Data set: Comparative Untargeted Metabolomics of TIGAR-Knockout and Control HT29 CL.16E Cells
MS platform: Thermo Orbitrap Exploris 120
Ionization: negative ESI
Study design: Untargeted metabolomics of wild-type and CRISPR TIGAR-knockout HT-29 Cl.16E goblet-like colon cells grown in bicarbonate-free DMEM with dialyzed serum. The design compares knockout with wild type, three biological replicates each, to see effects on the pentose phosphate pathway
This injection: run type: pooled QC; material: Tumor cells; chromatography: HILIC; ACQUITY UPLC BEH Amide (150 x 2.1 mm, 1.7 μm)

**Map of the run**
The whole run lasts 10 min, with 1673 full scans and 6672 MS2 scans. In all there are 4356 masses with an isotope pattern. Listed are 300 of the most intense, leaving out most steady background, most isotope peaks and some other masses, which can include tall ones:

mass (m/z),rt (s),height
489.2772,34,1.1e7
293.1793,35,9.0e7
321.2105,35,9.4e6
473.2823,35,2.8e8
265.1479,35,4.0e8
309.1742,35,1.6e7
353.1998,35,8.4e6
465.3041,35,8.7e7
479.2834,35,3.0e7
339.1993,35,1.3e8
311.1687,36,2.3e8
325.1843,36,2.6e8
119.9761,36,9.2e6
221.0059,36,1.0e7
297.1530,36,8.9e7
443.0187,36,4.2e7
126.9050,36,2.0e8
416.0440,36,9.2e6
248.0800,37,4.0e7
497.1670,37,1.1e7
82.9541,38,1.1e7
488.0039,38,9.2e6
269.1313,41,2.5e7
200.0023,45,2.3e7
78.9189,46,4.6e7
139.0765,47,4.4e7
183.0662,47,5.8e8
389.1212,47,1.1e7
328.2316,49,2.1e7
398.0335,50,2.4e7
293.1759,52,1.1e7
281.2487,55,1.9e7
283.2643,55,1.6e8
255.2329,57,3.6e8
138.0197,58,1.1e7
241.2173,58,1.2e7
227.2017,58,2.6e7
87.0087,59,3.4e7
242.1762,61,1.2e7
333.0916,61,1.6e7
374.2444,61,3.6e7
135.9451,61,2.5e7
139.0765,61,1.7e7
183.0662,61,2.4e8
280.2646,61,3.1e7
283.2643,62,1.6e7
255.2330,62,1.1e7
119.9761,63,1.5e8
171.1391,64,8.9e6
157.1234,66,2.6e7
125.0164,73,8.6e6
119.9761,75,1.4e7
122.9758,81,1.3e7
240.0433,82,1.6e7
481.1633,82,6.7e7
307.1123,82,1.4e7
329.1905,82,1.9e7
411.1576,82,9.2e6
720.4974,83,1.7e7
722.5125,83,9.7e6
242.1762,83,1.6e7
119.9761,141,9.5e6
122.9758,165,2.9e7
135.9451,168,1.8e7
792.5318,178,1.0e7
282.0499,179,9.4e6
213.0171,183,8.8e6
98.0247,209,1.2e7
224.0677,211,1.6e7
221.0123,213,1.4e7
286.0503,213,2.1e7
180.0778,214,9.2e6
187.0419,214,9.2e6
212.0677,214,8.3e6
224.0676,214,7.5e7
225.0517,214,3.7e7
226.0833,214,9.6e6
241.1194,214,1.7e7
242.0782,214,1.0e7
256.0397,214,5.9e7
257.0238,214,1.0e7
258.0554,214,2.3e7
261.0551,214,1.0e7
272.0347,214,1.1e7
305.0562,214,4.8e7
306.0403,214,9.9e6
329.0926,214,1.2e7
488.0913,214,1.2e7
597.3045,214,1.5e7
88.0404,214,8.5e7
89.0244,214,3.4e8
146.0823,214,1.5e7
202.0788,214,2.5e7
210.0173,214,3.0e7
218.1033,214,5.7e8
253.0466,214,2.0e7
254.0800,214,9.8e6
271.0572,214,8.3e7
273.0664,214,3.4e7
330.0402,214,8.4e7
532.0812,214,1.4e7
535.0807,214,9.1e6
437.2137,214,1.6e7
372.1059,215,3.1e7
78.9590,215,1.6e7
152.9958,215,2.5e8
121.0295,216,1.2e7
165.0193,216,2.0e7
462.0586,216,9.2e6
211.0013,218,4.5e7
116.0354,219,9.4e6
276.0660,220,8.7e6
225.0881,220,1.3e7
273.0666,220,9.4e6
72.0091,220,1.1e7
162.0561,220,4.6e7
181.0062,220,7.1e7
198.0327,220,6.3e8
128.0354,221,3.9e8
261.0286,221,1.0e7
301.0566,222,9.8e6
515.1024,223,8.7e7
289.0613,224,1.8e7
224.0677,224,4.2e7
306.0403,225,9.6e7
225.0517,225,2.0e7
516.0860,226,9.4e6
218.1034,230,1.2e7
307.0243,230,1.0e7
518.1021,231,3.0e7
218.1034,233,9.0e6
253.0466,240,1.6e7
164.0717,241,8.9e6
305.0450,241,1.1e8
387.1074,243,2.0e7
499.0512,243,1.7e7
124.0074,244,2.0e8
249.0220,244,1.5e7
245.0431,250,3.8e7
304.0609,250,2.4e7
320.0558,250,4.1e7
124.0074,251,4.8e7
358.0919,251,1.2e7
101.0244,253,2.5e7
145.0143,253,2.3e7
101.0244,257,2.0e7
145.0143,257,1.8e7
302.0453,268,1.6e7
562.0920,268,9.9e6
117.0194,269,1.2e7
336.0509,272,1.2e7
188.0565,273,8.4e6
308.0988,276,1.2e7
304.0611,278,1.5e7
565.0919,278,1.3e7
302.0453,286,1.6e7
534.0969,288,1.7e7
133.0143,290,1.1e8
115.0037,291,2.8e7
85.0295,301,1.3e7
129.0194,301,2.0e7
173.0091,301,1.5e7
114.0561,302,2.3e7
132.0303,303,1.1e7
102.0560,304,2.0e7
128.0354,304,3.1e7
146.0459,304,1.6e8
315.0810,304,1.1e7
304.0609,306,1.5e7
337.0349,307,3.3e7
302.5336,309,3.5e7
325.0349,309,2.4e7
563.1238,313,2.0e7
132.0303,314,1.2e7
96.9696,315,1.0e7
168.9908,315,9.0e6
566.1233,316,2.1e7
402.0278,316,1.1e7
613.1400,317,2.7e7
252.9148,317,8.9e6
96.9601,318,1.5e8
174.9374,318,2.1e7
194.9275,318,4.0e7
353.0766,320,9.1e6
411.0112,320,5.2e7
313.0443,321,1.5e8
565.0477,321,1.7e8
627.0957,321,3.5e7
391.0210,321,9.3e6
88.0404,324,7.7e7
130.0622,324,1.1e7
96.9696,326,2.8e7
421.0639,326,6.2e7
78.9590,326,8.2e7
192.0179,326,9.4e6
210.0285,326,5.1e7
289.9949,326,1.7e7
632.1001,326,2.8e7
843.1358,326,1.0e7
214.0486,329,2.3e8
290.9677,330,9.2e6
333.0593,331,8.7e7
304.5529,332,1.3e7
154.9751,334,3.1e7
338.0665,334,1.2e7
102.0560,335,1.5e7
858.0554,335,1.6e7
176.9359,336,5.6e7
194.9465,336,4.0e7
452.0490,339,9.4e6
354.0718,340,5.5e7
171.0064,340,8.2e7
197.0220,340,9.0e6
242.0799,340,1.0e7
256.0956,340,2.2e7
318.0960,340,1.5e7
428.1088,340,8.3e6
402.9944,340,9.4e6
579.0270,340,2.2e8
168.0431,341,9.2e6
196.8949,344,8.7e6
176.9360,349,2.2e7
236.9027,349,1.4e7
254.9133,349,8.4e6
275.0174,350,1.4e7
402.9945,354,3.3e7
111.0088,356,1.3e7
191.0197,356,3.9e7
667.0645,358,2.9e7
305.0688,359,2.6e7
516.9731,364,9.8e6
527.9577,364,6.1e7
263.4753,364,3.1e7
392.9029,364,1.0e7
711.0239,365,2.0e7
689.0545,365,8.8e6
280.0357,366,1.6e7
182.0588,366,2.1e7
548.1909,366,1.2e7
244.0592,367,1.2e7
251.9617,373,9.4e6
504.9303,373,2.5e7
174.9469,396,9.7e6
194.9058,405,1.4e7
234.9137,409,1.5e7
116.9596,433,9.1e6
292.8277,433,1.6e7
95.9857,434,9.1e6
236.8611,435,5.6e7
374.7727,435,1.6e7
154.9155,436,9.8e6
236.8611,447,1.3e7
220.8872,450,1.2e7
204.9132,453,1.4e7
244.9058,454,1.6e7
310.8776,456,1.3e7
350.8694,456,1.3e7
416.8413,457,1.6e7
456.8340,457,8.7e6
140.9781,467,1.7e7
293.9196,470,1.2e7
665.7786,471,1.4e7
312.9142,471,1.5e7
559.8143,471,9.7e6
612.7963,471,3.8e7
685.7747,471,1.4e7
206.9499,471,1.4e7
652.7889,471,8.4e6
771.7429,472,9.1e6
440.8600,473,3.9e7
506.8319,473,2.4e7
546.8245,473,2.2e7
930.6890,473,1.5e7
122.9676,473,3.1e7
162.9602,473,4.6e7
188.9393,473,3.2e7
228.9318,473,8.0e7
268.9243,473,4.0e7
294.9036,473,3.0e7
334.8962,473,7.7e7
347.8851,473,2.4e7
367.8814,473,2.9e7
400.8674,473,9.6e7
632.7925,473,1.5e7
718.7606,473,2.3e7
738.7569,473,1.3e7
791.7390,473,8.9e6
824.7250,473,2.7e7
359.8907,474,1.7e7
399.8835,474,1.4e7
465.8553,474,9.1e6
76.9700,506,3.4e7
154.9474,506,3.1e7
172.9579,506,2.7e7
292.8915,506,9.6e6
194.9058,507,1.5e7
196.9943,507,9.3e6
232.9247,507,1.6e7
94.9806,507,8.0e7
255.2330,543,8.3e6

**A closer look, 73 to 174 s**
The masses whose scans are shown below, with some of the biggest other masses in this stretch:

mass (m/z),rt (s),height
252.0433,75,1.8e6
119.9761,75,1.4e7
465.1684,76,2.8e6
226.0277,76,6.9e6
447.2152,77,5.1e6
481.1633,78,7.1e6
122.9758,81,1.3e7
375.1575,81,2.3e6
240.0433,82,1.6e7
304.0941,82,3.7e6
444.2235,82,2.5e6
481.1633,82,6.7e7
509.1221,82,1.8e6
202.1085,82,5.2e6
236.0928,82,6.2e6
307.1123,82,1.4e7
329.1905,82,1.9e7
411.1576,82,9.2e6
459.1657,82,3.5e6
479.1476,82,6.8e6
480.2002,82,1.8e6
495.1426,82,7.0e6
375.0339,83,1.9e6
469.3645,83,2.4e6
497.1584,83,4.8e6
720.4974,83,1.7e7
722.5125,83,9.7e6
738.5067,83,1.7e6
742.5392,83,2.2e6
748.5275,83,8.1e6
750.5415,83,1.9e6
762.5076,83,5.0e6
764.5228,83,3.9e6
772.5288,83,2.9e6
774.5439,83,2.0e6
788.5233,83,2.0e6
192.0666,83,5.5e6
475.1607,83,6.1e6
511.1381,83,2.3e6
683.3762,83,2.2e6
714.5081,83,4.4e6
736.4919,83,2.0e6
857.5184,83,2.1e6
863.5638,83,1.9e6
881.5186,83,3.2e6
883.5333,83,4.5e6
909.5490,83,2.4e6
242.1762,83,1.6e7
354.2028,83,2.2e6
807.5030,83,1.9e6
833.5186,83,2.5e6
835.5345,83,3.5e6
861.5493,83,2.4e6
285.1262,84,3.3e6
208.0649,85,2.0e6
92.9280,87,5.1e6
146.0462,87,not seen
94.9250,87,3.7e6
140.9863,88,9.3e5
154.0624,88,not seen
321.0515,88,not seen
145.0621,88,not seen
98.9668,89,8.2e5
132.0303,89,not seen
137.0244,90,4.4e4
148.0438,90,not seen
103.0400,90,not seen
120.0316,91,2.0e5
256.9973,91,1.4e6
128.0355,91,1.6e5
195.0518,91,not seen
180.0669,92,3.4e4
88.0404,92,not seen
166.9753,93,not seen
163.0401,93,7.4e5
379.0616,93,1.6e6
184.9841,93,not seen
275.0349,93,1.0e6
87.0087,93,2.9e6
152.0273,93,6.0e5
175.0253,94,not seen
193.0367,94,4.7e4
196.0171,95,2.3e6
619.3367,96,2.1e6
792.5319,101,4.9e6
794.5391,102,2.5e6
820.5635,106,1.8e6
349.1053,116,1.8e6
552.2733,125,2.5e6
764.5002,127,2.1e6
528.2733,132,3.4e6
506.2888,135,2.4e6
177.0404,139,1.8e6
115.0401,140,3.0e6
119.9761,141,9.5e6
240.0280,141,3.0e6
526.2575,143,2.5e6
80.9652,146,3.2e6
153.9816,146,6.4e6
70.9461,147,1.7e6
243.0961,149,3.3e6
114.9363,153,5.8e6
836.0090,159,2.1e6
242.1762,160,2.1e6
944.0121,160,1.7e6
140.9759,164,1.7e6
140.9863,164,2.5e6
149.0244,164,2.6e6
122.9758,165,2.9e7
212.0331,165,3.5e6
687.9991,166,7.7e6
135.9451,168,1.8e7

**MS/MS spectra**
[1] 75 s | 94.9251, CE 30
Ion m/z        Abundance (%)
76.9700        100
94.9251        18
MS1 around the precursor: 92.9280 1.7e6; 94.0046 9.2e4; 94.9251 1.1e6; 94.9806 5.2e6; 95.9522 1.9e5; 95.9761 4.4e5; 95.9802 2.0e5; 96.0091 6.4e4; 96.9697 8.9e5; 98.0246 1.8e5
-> Reads as inorganic or metal-containing ion. A better scan would help confirm this. The spectrum may be mixed.

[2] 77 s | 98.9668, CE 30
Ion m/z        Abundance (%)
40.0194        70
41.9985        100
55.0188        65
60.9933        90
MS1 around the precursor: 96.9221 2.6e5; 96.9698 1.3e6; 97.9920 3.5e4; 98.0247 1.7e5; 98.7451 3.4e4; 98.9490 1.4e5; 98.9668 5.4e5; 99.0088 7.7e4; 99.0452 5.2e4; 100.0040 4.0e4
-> Tentative composition CH2ClO3-. What was isolated is the M+2 isotope of that ion.

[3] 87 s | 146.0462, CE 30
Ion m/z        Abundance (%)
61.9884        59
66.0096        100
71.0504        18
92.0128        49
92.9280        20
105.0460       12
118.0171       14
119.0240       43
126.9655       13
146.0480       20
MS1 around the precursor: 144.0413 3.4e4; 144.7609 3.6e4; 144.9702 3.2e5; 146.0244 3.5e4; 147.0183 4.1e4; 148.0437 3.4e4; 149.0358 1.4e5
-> The ion is C5H8NO4-.

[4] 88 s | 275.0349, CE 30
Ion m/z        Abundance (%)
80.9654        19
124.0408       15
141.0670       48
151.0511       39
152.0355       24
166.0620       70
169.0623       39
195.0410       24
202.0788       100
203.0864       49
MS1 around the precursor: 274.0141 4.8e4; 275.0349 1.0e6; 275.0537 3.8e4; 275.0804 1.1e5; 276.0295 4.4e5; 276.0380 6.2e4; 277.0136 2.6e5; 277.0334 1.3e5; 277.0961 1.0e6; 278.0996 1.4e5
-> Low-mass fragments fit 169.0623 C7H9N2O3-, 141.0670 C6H9N2O2-, 124.0408 C6H6NO2-.

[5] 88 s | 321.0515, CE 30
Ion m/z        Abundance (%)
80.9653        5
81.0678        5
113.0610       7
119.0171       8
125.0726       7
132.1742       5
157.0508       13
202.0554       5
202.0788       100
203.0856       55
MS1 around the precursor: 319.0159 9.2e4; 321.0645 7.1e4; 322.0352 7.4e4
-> Low-mass fragments fit 157.0508 C7H9O4-, 113.0610 C6H9O2-.

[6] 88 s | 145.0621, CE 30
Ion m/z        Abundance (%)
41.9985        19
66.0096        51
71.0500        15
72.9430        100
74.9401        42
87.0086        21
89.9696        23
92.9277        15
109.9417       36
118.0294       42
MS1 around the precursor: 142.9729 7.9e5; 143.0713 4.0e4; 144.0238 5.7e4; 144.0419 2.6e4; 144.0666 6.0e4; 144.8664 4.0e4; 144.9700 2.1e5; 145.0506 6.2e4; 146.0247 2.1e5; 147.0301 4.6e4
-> Tentative composition C5H9N2O3-. The call may need more than this one scan.

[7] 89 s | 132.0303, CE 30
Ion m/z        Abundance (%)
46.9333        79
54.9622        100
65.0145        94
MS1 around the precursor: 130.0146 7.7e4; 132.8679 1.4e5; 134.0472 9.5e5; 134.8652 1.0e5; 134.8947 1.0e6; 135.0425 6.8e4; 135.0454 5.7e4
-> The ion is C4H6NO4-. Much of the strong signal is not assigned to this ion.

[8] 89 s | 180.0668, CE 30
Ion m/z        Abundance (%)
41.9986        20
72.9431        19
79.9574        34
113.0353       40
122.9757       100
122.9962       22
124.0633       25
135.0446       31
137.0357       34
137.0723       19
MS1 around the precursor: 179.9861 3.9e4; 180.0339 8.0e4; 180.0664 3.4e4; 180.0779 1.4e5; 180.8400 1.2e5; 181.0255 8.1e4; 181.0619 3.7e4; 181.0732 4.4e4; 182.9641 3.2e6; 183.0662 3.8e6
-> Precursor loses CH3NO to 135.0446. Low-mass fragments fit 113.0353 C4H5N2O2-. The spectrum may be mixed.

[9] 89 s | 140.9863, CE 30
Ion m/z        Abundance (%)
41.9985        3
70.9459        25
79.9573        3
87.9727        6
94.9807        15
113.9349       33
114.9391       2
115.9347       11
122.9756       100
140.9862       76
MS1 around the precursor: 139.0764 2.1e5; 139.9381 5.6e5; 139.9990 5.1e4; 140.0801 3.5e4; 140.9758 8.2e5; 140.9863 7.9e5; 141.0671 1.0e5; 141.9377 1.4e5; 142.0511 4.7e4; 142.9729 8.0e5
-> Tentative composition C2H5O5S-. Likely class: Organic sulfonic acids and derivatives. The spectrum may be mixed.
Peak formulas, by exact mass: 94.9807 = CH3O3S- (CH2O2 lost); 122.9756 = C2H3O4S- (H2O lost); 140.9862 = C2H5O5S- precursor

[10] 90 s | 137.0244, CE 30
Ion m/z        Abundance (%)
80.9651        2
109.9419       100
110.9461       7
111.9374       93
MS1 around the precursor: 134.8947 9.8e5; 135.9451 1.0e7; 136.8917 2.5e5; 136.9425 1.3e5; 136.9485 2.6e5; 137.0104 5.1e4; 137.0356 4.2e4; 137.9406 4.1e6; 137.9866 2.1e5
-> Likely formula C7H6O3 ([M-H]-, ion C7H5O3-). Much of the strong signal is not assigned to this ion.

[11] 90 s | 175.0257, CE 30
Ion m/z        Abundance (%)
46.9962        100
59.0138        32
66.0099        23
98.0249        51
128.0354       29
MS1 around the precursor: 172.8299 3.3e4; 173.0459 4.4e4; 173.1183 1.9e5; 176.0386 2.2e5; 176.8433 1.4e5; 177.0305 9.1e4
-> Low-mass fragments fit 98.0249 C4H4NO2-, 59.0138 C2H3O2-.

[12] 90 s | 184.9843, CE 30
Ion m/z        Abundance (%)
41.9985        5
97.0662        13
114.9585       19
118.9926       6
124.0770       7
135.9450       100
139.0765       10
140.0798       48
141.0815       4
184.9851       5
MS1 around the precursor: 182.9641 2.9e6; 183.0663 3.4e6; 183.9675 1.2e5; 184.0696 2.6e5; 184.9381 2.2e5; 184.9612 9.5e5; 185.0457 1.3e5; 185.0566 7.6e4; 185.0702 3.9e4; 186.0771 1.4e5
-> Not annotated.

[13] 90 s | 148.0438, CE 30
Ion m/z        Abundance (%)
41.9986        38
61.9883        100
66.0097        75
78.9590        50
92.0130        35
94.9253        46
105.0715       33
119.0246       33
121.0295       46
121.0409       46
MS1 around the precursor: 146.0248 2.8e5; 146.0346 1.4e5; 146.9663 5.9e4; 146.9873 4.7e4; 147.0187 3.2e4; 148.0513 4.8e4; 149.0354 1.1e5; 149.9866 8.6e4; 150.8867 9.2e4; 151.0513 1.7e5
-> Unassigned.

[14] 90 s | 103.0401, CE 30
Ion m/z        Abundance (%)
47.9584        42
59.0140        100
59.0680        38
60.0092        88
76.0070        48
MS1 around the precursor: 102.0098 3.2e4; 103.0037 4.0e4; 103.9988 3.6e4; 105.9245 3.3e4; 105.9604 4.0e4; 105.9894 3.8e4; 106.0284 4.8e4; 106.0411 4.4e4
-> The ion is C4H7O3-. Much of the strong signal is not assigned to this ion.

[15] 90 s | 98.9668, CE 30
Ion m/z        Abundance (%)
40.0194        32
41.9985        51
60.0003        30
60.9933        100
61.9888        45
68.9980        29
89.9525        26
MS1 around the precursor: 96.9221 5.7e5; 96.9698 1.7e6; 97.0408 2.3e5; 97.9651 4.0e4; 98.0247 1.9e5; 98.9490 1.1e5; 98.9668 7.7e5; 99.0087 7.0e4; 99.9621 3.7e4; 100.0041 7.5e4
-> Tentative composition CH2ClO3-. What was isolated is the M+2 isotope of that ion.

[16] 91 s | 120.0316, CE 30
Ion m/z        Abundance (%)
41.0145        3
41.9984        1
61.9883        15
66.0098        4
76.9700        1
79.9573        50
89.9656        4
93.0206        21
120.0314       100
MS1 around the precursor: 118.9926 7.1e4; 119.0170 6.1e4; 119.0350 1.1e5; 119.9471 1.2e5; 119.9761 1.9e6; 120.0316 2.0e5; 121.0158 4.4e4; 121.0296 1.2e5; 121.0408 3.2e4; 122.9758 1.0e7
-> Tentative composition C4H2N5-. The spectrum may be mixed.

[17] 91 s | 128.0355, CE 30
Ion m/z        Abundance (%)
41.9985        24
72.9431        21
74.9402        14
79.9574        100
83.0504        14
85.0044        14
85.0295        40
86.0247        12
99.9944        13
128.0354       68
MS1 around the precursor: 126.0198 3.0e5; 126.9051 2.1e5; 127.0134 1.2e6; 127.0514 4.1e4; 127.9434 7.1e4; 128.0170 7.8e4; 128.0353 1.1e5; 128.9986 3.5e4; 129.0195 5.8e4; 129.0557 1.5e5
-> Tentative composition C5H6NO3-. The spectrum may be mixed.

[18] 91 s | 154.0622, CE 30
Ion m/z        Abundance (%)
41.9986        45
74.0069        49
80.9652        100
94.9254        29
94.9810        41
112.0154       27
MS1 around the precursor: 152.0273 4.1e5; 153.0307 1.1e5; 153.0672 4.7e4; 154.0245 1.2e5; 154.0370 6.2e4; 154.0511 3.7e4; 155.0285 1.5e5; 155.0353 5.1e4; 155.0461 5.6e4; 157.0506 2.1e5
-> Tentative composition C6H8N3O2-. Much of the strong signal is not assigned to this ion.

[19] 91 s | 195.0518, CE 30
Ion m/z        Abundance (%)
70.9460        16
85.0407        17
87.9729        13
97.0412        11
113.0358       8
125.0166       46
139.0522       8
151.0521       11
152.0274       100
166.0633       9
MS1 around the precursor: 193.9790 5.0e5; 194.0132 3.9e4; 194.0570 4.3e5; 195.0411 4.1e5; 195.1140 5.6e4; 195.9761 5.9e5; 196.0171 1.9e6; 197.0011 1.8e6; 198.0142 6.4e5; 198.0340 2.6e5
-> Low-mass fragments fit 113.0358 C4H5N2O2-, 97.0412 C4H5N2O-, 85.0407 C3H5N2O-.

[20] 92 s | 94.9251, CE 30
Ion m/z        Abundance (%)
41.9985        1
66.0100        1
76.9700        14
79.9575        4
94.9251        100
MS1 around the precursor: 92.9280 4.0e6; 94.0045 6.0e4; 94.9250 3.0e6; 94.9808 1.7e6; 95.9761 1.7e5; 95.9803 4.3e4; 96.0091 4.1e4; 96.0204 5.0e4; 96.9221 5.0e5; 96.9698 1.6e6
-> Reads as inorganic or metal-containing ion.

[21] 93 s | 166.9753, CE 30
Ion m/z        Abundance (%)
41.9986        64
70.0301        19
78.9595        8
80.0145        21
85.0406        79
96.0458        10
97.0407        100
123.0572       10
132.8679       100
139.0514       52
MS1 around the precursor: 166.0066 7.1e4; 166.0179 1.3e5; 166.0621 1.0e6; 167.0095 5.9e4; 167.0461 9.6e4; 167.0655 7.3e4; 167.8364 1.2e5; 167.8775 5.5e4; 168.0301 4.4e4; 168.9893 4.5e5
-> Unknown.

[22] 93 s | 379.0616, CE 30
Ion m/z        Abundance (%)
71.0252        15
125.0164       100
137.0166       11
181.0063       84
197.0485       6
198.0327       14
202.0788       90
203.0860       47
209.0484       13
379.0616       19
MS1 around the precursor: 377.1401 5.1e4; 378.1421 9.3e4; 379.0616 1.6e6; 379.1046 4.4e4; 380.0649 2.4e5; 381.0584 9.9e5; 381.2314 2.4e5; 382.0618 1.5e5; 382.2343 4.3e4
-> Low-mass fragments fit 71.0252 C2H3N2O-.

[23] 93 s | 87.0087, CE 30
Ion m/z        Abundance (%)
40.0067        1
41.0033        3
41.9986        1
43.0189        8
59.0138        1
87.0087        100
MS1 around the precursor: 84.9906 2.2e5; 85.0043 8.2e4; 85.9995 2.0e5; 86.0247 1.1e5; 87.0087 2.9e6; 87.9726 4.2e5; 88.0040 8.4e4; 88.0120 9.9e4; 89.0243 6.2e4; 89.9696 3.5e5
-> The ion is C3H3O3-.
Peak formulas, by exact mass: 41.0033 = C2HO- (CH2O2 lost); 43.0189 = C2H3O- (CO2 lost); 59.0138 = C2H3O2- (CO lost); 87.0087 = C3H3O3- precursor

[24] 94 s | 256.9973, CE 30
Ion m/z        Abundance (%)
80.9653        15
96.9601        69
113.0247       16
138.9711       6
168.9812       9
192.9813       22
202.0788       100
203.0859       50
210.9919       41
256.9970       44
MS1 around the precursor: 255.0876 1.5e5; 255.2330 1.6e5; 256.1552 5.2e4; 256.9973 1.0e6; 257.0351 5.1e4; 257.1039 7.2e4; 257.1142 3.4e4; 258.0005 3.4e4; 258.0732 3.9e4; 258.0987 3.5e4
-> The ion is C6H9O9S-.
Peak formulas, by exact mass: 80.9653 = HO3S-; 96.9601 = HO4S-; 113.0247 = C5H5O3-; 138.9711 = C2H3O5S-; 168.9812 = C3H5O6S- (C3H4O3 lost); 192.9813 = C5H5O6S- (CH2O2 + H2O lost); 210.9919 = C5H7O7S- (CH2O2 lost); 256.9970 = C6H9O9S- precursor

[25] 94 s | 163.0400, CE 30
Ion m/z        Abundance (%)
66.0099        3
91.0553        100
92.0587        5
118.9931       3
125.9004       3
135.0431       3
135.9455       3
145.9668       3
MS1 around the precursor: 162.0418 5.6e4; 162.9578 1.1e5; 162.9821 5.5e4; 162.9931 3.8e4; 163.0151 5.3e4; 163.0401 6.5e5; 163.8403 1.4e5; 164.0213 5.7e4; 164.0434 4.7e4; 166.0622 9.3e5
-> Tentative composition C9H7O3-. Possibly formed in the source.
Peak formulas, by exact mass: 91.0553 = C7H7- (C2O3 lost)

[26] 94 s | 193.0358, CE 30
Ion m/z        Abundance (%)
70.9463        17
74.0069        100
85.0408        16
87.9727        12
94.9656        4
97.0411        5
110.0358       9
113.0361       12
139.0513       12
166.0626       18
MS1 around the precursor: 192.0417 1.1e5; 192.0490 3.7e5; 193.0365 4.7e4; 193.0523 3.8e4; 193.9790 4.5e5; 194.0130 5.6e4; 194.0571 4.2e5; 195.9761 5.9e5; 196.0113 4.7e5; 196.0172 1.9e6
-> Low-mass fragments fit 110.0358 C4H4N3O-, 97.0411 C4H5N2O-, 85.0408 C3H5N2O-.

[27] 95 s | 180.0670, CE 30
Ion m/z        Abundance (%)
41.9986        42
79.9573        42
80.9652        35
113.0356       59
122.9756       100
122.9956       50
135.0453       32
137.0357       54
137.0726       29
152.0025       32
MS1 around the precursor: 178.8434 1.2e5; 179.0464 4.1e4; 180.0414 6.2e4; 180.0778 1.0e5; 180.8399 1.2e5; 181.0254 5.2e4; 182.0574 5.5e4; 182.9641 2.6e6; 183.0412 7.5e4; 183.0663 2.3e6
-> Tentative composition C9H10NO3-. A better scan would help confirm this.

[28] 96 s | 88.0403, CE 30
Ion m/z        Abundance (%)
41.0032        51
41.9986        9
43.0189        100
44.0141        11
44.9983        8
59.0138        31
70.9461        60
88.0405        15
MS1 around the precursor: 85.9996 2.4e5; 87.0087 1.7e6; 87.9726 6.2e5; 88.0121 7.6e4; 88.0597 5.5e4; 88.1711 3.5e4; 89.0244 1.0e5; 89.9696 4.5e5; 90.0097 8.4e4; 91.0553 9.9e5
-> Likely formula C3H7NO2 ([M-H]-, ion C3H6NO2-).
Peak formulas, by exact mass: 41.0032 = C2HO- (CH5NO lost); 41.9986 = CNO- (C2H6O lost); 43.0189 = C2H3O- (CH3NO lost); 44.0141 = CH2NO- (C2H4O lost); 44.9983 = CHO2- (C2H5N lost); 59.0138 = C2H3O2- (CH3N lost); 88.0405 = C3H6NO2- precursor
Candidates for C3H7NO2 [M-H]-, with the chance of each: beta-Alanine, NCCC(=O)O: 9%; Alanine, CC(N)C(=O)O: 6%; something else: 85%

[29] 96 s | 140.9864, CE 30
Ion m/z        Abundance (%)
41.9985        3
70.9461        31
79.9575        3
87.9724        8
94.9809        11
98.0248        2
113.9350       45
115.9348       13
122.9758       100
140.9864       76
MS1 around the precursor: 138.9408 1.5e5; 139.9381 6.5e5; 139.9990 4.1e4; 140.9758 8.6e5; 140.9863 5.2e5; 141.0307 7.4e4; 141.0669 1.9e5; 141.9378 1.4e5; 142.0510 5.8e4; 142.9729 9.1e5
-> Tentative composition C2H5O5S-. The spectrum may be mixed.
Peak formulas, by exact mass: 94.9809 = CH3O3S- (CH2O2 lost); 122.9758 = C2H3O4S- (H2O lost); 140.9864 = C2H5O5S- precursor

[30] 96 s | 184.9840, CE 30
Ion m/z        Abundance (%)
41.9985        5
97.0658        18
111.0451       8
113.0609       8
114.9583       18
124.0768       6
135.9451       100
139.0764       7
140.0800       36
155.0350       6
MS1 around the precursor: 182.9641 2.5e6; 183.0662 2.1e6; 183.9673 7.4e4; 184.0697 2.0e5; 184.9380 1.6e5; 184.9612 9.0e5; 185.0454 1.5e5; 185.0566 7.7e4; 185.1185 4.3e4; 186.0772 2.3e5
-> Not annotated.

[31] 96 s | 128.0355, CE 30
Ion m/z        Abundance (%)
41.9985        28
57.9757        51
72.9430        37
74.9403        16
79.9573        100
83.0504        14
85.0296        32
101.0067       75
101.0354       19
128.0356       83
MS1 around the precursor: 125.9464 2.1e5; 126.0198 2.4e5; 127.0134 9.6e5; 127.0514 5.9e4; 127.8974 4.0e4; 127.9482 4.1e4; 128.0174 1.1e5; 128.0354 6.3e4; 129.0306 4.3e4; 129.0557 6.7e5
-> The ion is C5H6NO3-. The spectrum may be mixed.

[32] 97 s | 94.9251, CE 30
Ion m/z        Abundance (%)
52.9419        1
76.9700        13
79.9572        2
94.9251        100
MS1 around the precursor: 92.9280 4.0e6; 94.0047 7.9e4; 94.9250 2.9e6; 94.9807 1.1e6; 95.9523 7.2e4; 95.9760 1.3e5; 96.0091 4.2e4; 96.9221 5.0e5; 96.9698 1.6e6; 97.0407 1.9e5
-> Reads as inorganic or metal-containing ion. A better scan would help confirm this.

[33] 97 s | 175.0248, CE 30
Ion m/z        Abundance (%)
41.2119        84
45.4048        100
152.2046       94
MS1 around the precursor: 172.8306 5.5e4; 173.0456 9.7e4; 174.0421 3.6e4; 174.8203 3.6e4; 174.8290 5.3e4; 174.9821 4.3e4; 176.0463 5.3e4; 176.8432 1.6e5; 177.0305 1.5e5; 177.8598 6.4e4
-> Tentative composition C6H7O6-. Another ion of the same compound would help confirm this. Much of the strong signal is not assigned to this ion.

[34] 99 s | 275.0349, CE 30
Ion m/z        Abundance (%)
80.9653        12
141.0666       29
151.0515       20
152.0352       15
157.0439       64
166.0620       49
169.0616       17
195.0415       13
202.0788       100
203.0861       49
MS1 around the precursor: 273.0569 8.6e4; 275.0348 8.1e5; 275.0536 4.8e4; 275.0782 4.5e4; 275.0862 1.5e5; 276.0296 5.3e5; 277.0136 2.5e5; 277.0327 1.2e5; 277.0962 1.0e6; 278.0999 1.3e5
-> Low-mass fragments fit 169.0616 C7H9N2O3-, 141.0666 C6H9N2O2-.

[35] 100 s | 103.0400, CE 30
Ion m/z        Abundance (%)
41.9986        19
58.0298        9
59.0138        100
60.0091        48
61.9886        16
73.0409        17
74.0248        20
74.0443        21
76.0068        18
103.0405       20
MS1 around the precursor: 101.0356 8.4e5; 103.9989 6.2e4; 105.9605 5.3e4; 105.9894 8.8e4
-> The ion is C4H7O3-. Much of the strong signal is not assigned to this ion.

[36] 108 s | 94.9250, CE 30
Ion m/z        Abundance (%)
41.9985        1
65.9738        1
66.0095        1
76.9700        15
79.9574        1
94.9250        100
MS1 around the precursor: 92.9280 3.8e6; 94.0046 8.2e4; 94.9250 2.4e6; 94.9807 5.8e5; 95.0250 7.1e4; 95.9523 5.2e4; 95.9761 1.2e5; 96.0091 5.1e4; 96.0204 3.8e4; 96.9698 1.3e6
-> Reads as inorganic or metal-containing ion.

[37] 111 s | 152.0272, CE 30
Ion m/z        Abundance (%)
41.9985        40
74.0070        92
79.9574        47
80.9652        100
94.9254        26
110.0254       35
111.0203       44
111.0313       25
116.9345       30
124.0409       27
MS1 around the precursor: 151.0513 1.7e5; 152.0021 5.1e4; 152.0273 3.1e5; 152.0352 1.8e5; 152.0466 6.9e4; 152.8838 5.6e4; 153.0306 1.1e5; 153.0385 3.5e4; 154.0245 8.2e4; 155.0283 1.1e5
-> No confident match or formula.

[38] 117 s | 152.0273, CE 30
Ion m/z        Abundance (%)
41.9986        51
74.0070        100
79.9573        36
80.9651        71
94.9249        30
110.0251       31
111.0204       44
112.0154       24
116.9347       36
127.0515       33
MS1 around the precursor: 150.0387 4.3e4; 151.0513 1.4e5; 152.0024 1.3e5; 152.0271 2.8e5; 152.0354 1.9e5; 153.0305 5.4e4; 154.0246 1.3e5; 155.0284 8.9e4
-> Reads as inorganic or metal-containing ion. A better scan would help confirm this. The spectrum may be mixed.

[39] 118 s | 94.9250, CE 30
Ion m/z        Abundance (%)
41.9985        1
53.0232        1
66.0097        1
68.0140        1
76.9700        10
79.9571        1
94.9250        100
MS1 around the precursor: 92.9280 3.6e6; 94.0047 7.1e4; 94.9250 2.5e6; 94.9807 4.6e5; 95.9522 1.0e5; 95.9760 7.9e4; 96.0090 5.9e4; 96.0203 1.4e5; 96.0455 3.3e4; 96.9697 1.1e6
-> Reads as inorganic or metal-containing ion.

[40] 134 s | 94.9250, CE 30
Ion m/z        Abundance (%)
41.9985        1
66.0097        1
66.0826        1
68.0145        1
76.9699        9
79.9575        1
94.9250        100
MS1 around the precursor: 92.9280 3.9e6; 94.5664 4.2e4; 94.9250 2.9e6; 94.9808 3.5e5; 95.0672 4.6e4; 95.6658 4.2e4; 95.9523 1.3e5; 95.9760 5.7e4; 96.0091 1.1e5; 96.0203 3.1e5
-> Reads as inorganic or metal-containing ion.

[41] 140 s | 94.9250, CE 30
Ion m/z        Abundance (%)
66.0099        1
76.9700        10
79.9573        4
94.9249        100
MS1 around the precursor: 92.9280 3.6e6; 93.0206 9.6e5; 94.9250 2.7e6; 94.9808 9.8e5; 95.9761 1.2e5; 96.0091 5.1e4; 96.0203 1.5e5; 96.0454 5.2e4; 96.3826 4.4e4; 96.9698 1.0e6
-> Reads as inorganic or metal-containing ion.

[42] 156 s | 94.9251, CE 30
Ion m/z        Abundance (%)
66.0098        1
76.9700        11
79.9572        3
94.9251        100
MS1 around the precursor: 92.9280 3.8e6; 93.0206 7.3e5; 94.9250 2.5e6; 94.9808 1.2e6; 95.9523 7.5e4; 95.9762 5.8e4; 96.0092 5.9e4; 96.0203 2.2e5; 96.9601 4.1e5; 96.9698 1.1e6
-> Reads as inorganic or metal-containing ion.

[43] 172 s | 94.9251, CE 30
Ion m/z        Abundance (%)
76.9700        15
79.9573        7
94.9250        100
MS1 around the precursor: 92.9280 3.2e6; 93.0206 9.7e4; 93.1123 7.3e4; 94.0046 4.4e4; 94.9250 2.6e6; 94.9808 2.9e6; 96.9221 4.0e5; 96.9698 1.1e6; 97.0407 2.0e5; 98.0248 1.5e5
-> Reads as inorganic or metal-containing ion. The spectrum may be mixed.

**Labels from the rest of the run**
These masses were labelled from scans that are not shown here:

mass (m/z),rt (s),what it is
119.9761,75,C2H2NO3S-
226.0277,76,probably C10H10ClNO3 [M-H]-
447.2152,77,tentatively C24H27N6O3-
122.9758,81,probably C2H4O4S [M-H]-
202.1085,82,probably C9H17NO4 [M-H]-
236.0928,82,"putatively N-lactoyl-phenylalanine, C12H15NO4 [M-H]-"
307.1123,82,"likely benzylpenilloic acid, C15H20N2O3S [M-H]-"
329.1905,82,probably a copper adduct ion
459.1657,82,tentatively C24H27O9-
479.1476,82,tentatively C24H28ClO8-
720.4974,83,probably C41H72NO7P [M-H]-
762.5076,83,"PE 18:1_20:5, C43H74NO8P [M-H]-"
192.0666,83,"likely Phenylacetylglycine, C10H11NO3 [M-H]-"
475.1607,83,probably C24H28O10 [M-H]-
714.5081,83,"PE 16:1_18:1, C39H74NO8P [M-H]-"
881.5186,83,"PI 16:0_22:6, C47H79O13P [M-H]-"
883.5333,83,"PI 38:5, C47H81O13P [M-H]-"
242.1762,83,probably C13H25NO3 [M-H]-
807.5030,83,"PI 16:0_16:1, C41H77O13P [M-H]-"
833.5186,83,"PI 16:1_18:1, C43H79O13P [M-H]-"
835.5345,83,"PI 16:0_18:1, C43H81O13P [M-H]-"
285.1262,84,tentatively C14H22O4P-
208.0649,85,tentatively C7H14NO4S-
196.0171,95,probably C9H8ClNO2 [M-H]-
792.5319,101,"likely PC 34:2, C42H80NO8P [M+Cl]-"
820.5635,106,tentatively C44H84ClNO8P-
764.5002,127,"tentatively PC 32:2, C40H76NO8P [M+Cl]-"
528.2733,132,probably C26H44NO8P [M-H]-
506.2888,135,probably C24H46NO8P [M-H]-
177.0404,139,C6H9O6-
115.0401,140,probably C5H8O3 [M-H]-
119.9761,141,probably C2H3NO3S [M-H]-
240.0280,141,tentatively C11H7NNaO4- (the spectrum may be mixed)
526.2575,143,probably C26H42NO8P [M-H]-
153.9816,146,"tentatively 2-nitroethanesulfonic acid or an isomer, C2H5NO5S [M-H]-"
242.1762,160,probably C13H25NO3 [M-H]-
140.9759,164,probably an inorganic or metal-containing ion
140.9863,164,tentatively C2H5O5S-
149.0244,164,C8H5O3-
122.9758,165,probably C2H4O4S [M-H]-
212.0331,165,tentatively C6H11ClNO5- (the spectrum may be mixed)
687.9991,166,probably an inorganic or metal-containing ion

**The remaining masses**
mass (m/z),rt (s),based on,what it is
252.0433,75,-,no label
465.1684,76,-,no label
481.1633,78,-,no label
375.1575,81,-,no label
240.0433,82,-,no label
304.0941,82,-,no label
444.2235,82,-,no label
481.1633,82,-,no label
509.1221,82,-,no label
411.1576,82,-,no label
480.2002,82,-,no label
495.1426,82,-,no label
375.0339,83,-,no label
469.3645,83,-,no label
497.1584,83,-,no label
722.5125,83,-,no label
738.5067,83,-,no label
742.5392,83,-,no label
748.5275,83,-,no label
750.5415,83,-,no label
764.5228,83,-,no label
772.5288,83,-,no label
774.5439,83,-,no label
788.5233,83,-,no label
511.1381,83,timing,probably [M+Cl]- of the molecule that gives 475.1607 (C24H28O10)
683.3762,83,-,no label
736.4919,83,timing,probably [M+Na-2H]- of the molecule that gives 714.5081 (PE 16:1_18:1)
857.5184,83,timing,probably [M+Na-2H]- of the molecule that gives 835.5345 (PI 16:0_18:1)
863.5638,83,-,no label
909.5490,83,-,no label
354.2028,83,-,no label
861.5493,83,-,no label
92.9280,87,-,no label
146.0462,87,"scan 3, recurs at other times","probably C5H8NO4- (not in the survey scan, so doubtful) (perhaps background, or a peak's tail)"
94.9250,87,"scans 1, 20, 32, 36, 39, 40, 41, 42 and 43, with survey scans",probably an isotope peak of 92.9280
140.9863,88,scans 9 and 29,tentatively C2H5O5S- (the spectrum may be mixed)
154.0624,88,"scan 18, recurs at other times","tentatively C6H8N3O2- (the spectrum may be mixed) (not in the survey scan, so doubtful) (perhaps background, or a peak's tail)"
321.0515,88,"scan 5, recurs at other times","no label (perhaps background, or a peak's tail)"
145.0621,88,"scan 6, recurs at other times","tentatively C5H9N2O3- (not in the survey scan, so doubtful) (perhaps background, or a peak's tail)"
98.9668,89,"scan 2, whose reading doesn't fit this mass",no label
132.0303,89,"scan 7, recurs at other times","probably C4H6NO4- (the spectrum may be mixed) (not in the survey scan, so doubtful) (perhaps background, or a peak's tail)"
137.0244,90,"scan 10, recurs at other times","probably C7H6O3 [M-H]- (the spectrum may be mixed) (perhaps background, or a peak's tail)"
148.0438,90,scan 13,no label
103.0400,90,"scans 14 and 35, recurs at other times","probably C4H7O3- (the spectrum may be mixed) (not in the survey scan, so doubtful) (perhaps background, or a peak's tail)"
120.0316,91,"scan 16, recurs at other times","tentatively C4H2N5- (the spectrum may be mixed) (perhaps background, or a peak's tail)"
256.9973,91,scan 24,C6H9O9S-
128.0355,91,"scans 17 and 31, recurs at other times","tentatively C5H6NO3- (the spectrum may be mixed) (perhaps background, or a peak's tail)"
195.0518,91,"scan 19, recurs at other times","no label (perhaps background, or a peak's tail)"
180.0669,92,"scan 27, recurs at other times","tentatively C9H10NO3- (perhaps background, or a peak's tail)"
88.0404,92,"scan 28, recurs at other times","probably C3H7NO2 [M-H]- (not in the survey scan, so doubtful) (perhaps background, or a peak's tail)"
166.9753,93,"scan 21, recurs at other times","no label (perhaps background, or a peak's tail)"
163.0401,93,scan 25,tentatively C9H7O3-
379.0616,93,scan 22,no label
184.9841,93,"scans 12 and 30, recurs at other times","no label (perhaps background, or a peak's tail)"
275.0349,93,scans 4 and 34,no label
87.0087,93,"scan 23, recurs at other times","C3H3O3- (perhaps background, or a peak's tail)"
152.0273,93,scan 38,probably an inorganic or metal-containing ion
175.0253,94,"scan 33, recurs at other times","tentatively C6H7O6- (the spectrum may be mixed) (not in the survey scan, so doubtful) (perhaps background, or a peak's tail)"
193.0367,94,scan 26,no label
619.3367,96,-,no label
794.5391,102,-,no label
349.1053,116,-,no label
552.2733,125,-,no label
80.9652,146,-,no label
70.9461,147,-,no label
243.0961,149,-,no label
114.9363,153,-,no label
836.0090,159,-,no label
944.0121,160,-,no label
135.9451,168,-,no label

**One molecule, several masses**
- At 83 s, 2 masses probably come from one molecule, PE 16:1_18:1 (C39H74NO8P): 714.5081 [M-H]- and 736.4919 [M+Na-2H]-.
- At 83 s, 2 masses probably come from one molecule, C24H28O10: 475.1607 [M-H]- and 511.1381 [M+Cl]-.
- At 83 s, 2 masses probably come from one molecule, PI 16:0_18:1 (C43H81O13P): 835.5345 [M-H]- and 857.5184 [M+Na-2H]-.